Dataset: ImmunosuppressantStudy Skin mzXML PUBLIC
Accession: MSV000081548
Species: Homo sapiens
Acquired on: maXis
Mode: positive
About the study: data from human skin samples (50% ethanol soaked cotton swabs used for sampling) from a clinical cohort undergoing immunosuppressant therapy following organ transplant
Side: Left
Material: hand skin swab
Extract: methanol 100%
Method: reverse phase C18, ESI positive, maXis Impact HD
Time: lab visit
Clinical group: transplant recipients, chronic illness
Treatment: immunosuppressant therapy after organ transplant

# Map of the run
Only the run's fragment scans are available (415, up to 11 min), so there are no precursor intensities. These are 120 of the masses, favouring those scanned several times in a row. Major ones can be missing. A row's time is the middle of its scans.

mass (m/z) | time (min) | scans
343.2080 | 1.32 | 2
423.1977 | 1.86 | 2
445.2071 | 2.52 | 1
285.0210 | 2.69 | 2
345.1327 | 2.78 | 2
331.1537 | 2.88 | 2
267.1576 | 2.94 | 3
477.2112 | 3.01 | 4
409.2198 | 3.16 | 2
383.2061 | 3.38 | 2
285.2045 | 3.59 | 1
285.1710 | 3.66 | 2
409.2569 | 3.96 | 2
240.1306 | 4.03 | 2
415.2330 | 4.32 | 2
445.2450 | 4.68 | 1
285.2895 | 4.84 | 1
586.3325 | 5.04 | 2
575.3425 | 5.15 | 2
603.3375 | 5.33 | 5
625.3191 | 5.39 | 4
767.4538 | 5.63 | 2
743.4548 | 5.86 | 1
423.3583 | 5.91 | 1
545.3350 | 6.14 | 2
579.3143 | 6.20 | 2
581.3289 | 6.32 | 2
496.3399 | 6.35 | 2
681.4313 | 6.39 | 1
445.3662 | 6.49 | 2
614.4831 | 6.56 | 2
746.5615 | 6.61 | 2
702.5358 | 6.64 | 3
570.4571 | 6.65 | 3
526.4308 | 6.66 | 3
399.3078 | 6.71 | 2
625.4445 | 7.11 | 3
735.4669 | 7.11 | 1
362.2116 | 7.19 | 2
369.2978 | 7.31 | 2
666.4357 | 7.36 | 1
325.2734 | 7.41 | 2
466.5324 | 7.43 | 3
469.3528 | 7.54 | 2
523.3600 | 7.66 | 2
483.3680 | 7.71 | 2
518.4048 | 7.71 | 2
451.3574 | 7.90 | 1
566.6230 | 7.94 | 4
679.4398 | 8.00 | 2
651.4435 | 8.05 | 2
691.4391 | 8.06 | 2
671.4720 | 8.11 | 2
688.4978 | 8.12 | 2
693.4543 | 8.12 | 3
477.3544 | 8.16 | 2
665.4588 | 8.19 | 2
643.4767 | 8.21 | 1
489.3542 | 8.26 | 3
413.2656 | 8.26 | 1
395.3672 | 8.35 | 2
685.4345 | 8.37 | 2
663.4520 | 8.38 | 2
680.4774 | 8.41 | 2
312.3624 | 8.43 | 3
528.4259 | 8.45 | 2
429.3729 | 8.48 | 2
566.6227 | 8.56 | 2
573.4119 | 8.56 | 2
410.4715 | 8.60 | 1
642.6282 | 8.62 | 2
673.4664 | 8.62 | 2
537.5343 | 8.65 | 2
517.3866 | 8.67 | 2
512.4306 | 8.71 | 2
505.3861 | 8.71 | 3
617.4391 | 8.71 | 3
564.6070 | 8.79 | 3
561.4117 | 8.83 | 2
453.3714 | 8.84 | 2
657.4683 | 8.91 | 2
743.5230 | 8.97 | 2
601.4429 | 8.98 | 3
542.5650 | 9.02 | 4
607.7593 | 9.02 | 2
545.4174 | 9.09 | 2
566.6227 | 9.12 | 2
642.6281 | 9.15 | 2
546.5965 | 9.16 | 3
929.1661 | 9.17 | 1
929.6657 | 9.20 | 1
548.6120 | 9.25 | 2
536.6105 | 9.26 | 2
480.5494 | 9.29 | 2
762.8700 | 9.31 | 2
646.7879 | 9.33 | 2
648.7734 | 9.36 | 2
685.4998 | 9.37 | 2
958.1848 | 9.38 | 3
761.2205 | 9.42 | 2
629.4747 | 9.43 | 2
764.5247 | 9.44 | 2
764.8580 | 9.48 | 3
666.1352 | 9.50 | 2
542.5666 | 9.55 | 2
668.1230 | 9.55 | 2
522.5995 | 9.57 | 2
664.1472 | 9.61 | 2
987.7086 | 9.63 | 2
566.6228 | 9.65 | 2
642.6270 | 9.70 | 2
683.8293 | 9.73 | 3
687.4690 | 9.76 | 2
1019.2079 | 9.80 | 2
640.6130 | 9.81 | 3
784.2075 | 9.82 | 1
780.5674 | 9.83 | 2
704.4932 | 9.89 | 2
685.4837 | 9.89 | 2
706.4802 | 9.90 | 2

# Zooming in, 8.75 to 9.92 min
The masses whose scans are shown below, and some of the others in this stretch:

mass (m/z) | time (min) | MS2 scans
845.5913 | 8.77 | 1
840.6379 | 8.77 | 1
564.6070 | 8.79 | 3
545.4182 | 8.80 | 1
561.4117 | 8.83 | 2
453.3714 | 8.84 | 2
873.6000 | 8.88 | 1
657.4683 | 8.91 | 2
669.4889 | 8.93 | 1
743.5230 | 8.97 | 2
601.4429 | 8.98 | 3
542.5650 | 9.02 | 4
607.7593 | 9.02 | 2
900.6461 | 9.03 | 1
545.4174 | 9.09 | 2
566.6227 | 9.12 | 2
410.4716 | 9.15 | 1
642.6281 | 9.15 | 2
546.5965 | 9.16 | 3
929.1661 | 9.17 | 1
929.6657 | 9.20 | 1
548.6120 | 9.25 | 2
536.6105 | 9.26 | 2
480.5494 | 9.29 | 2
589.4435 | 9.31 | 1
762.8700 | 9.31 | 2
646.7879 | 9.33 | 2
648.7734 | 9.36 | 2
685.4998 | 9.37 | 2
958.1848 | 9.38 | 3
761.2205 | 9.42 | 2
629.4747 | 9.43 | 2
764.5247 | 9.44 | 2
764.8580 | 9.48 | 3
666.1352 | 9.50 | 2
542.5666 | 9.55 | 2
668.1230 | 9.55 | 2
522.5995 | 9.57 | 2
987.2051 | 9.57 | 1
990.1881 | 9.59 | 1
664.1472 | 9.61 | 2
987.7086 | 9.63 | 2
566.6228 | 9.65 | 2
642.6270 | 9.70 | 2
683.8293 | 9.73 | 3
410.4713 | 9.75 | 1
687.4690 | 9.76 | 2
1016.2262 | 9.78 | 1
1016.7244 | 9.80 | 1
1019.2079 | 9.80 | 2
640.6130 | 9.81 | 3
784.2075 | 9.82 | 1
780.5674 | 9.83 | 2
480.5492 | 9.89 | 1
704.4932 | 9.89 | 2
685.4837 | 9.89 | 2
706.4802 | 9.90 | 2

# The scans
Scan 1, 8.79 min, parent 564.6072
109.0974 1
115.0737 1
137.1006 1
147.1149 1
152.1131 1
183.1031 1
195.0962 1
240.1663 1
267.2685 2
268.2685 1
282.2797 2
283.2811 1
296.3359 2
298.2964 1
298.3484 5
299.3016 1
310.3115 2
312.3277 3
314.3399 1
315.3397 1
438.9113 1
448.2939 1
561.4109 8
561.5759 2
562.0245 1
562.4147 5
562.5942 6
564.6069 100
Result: Tentative composition C38H78NO+.

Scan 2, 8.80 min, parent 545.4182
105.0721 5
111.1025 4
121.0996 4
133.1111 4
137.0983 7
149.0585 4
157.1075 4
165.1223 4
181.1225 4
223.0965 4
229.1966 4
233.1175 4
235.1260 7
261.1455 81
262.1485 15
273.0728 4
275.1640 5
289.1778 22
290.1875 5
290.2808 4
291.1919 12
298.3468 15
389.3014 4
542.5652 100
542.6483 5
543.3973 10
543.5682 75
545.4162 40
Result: Tentative composition C32H58NaO5+. A better scan would help confirm this. Some main peaks are unassigned, so the spectrum may be mixed.

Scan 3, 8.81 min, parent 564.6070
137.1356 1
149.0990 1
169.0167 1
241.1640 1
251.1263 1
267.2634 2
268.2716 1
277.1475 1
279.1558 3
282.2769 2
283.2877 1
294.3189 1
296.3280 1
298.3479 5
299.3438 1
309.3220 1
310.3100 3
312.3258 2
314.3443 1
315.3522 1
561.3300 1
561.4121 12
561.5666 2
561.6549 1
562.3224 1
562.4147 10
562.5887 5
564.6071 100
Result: Tentative composition C38H78NO+.

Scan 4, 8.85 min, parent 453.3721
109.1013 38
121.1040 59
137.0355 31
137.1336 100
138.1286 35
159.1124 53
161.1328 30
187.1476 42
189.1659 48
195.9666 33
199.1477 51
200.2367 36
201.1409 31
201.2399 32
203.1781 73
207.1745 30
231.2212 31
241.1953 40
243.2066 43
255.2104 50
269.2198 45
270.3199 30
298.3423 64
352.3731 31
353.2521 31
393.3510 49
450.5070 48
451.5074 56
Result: The ion is C31H49O2+.

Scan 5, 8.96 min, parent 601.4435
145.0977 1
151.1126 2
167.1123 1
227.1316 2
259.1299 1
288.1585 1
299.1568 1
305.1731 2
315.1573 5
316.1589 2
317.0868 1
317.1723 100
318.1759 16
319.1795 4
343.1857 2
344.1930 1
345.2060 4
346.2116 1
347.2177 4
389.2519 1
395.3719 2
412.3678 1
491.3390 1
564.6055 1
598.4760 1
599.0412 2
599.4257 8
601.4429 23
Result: Tentative composition C35H62NaO6+. Another ion of the same compound would help confirm this. Estimated probability 0.74.
Assigned peaks: m/z 317.1723 C17H26NaO4+ | m/z 601.4429 C35H62NaO6+ (precursor)

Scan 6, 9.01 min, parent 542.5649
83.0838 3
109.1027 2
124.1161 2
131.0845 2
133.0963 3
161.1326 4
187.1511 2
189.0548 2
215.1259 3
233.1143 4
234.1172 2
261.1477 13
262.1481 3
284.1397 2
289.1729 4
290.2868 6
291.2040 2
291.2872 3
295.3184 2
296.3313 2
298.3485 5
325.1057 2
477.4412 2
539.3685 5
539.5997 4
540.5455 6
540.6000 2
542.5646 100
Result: Small ions: 161.1326 C12H17+, 133.0963 C5H13N2O2+.

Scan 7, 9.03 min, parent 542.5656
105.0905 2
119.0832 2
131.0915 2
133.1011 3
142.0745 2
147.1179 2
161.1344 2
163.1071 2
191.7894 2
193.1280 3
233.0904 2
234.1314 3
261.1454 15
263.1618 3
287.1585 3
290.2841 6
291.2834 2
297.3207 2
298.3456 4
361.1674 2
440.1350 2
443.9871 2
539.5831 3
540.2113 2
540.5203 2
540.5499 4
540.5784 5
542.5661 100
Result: Small ions: 163.1071 C6H15N2O3+, 147.1179 C11H15+, 133.1011 C10H13+, 105.0905 C5H13O2+.

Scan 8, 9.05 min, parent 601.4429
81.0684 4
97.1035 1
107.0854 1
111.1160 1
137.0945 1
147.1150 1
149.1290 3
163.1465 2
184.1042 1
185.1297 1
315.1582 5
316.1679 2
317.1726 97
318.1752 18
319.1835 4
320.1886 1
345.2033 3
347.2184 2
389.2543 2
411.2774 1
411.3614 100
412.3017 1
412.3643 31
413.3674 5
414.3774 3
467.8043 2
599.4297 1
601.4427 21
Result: Tentative composition C35H62NaO6+. Another ion of the same compound would help confirm this. Estimated probability 0.75.
Assigned peaks: m/z 317.1726 C17H26NaO4+ | m/z 601.4427 C35H62NaO6+ (precursor)

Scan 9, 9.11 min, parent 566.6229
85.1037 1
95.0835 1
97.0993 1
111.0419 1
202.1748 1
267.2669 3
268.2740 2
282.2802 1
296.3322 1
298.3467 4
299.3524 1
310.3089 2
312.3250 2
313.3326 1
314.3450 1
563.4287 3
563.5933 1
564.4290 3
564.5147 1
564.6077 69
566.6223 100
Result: C38H80NO+; most likely C38H80NO as [M]+. No structure assigned.

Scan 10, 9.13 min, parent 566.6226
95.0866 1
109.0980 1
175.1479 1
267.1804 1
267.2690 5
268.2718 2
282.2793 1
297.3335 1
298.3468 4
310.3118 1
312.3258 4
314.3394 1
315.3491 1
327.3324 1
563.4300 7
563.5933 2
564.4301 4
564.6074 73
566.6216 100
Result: C38H80NO+; most likely C38H80NO as [M]+. No structure assigned.

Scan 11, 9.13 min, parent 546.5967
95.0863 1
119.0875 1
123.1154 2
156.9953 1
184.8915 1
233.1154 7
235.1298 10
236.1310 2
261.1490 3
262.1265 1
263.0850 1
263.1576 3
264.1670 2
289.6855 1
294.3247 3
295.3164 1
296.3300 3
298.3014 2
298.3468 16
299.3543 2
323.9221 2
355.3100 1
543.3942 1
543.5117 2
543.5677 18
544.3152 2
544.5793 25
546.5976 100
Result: Tentative composition C38H76N+.

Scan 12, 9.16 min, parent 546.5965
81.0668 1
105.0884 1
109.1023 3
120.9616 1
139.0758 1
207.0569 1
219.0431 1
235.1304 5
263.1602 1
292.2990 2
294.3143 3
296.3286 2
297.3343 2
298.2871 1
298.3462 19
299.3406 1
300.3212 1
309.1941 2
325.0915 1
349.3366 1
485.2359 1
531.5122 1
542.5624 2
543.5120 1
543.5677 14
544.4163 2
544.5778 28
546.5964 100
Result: Tentative composition C38H76N+.

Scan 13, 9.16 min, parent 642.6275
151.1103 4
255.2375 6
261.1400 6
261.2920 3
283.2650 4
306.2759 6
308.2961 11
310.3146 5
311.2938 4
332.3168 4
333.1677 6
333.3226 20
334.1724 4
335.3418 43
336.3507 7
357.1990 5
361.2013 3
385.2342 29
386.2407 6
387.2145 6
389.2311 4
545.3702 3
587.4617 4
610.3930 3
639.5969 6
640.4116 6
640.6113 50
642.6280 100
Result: Tentative composition C42H80N3O+.

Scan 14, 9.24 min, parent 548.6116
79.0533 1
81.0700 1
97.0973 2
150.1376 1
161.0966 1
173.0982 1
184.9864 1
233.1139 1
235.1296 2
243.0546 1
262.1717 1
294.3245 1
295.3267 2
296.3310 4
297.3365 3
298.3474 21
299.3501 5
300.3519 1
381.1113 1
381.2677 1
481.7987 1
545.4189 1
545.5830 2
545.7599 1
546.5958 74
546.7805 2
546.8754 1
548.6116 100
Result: Candidate ion formulas, none certain: C38H78N+ 0.63. Under C38H78N+: peaks explained: 298.3474 C20H44N+, 296.3310 C20H42N+.

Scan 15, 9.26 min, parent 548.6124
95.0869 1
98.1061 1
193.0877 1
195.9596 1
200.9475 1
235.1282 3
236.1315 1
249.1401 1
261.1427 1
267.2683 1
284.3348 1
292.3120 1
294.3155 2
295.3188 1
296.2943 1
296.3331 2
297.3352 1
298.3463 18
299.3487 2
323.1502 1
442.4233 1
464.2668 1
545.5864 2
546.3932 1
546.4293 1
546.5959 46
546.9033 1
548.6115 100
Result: The ion is C38H78N+.

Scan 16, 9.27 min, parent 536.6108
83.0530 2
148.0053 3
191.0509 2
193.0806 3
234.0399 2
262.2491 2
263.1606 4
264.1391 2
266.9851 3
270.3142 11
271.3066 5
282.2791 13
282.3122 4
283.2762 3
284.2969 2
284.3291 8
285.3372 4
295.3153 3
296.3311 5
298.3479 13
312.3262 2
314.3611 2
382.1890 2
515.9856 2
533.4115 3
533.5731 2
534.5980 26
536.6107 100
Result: Tentative composition C37H78N+.

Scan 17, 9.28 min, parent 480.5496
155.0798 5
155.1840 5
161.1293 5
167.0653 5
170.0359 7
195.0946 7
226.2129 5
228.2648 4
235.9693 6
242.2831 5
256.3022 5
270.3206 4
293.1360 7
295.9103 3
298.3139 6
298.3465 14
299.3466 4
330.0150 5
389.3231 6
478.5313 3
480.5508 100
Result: Tentative composition C33H70N+.

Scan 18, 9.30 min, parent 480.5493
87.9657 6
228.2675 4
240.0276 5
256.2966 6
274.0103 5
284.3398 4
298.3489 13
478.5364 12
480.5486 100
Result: The ion is C33H70N+.

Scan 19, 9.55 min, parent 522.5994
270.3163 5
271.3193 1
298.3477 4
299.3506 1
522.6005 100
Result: The ion is C36H76N+. Estimated probability 0.99. Likely class: Organonitrogen compounds.
Assigned peaks: m/z 270.3163 C18H40N+ | m/z 298.3477 C20H44N+ | m/z 522.6005 C36H76N+ (precursor)

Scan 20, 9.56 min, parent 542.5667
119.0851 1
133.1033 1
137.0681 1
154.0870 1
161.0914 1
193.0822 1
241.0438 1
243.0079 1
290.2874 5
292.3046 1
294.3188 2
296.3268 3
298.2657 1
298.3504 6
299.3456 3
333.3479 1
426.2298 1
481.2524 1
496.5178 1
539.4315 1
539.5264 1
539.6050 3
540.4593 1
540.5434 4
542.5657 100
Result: Small ions: 161.0914 C6H13N2O3+, 154.0870 C8H12NO2+, 119.0851 C9H11+.

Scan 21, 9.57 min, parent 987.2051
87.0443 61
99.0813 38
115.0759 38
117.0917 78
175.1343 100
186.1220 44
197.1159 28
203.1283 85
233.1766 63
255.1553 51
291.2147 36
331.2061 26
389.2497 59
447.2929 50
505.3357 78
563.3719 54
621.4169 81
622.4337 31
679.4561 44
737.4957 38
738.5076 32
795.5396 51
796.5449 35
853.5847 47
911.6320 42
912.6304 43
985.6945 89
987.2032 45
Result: Small ions: 117.0917 C6H13O2+, 115.0759 C6H11O2+, 99.0813 C6H11O+, 87.0443 C4H7O2+.

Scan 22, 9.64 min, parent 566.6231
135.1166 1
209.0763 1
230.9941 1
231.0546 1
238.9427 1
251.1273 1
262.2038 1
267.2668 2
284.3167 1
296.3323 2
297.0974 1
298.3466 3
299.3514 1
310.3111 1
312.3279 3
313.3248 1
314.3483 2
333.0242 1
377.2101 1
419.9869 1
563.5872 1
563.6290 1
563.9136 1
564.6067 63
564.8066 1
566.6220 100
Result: C38H80NO+; most likely C38H80NO as [M]+. No structure assigned.

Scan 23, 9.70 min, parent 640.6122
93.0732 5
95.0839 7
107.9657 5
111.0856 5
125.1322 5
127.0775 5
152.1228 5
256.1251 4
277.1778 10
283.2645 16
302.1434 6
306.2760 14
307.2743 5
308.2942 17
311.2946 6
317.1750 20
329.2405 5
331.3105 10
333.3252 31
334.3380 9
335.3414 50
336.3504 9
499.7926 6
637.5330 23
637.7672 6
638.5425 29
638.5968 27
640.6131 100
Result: Small ions: 125.1322 C9H17+.

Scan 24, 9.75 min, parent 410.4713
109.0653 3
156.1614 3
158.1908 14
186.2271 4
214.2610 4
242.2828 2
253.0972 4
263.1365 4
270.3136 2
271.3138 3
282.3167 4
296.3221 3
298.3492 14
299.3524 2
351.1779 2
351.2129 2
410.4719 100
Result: The ion is C28H60N+.

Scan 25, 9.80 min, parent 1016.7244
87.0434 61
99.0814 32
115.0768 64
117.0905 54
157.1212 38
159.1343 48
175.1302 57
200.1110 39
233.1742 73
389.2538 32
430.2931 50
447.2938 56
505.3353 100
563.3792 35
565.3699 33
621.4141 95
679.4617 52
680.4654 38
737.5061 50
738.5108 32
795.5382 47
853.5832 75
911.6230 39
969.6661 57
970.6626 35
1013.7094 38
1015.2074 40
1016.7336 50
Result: Small ions: 99.0814 C6H11O+, 87.0434 C4H7O2+.

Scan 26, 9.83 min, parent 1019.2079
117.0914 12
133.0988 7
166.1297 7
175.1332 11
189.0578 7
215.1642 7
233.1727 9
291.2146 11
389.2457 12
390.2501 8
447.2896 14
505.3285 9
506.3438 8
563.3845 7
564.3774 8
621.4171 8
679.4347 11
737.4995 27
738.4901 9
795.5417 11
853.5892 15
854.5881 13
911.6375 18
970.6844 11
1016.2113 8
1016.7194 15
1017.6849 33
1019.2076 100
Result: Small ions: 117.0914 C6H13O2+.

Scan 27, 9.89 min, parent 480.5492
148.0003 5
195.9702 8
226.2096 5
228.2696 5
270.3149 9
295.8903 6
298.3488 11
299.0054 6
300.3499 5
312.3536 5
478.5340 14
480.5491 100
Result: The ion is C33H70N+.

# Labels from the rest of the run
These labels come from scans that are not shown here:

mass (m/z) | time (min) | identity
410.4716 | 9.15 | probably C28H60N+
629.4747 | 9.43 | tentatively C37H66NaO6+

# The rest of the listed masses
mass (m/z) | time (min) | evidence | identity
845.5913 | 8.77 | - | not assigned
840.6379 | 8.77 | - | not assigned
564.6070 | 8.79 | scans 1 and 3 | tentatively C38H78NO+
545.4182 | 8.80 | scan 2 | tentatively C32H58NaO5+ (the spectrum may be mixed)
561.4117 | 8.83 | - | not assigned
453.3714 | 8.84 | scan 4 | probably C31H49O2+
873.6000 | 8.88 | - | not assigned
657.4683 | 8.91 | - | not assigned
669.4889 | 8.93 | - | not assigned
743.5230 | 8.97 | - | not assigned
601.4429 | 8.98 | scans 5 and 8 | tentatively C35H62NaO6+
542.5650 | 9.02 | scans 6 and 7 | not assigned
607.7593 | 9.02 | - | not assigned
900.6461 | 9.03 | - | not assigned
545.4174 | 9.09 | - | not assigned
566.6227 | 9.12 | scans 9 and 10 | probably C38H80NO [M]+
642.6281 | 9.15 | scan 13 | tentatively C42H80N3O+
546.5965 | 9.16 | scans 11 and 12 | tentatively C38H76N+
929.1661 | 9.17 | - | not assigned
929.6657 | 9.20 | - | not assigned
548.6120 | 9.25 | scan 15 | probably C38H78N+
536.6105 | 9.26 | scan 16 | tentatively C37H78N+
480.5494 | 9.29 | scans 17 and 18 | tentatively C33H70N+
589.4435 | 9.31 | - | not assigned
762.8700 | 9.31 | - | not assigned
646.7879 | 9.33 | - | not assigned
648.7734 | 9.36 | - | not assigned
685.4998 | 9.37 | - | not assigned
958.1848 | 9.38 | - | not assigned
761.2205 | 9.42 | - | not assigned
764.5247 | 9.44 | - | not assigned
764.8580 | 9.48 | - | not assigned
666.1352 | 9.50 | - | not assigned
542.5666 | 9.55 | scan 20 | not assigned
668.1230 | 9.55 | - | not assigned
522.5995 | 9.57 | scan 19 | C36H76N+
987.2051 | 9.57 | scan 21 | not assigned
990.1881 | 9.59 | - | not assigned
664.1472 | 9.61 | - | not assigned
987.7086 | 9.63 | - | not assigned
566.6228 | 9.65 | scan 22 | probably C38H80NO [M]+
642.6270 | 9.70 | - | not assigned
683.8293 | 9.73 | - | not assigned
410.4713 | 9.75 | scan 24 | probably C28H60N+
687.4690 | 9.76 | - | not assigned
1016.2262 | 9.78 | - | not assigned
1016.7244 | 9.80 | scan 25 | not assigned
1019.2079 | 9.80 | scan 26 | not assigned
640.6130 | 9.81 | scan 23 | not assigned
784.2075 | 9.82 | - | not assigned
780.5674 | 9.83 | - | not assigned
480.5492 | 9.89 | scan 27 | probably C33H70N+
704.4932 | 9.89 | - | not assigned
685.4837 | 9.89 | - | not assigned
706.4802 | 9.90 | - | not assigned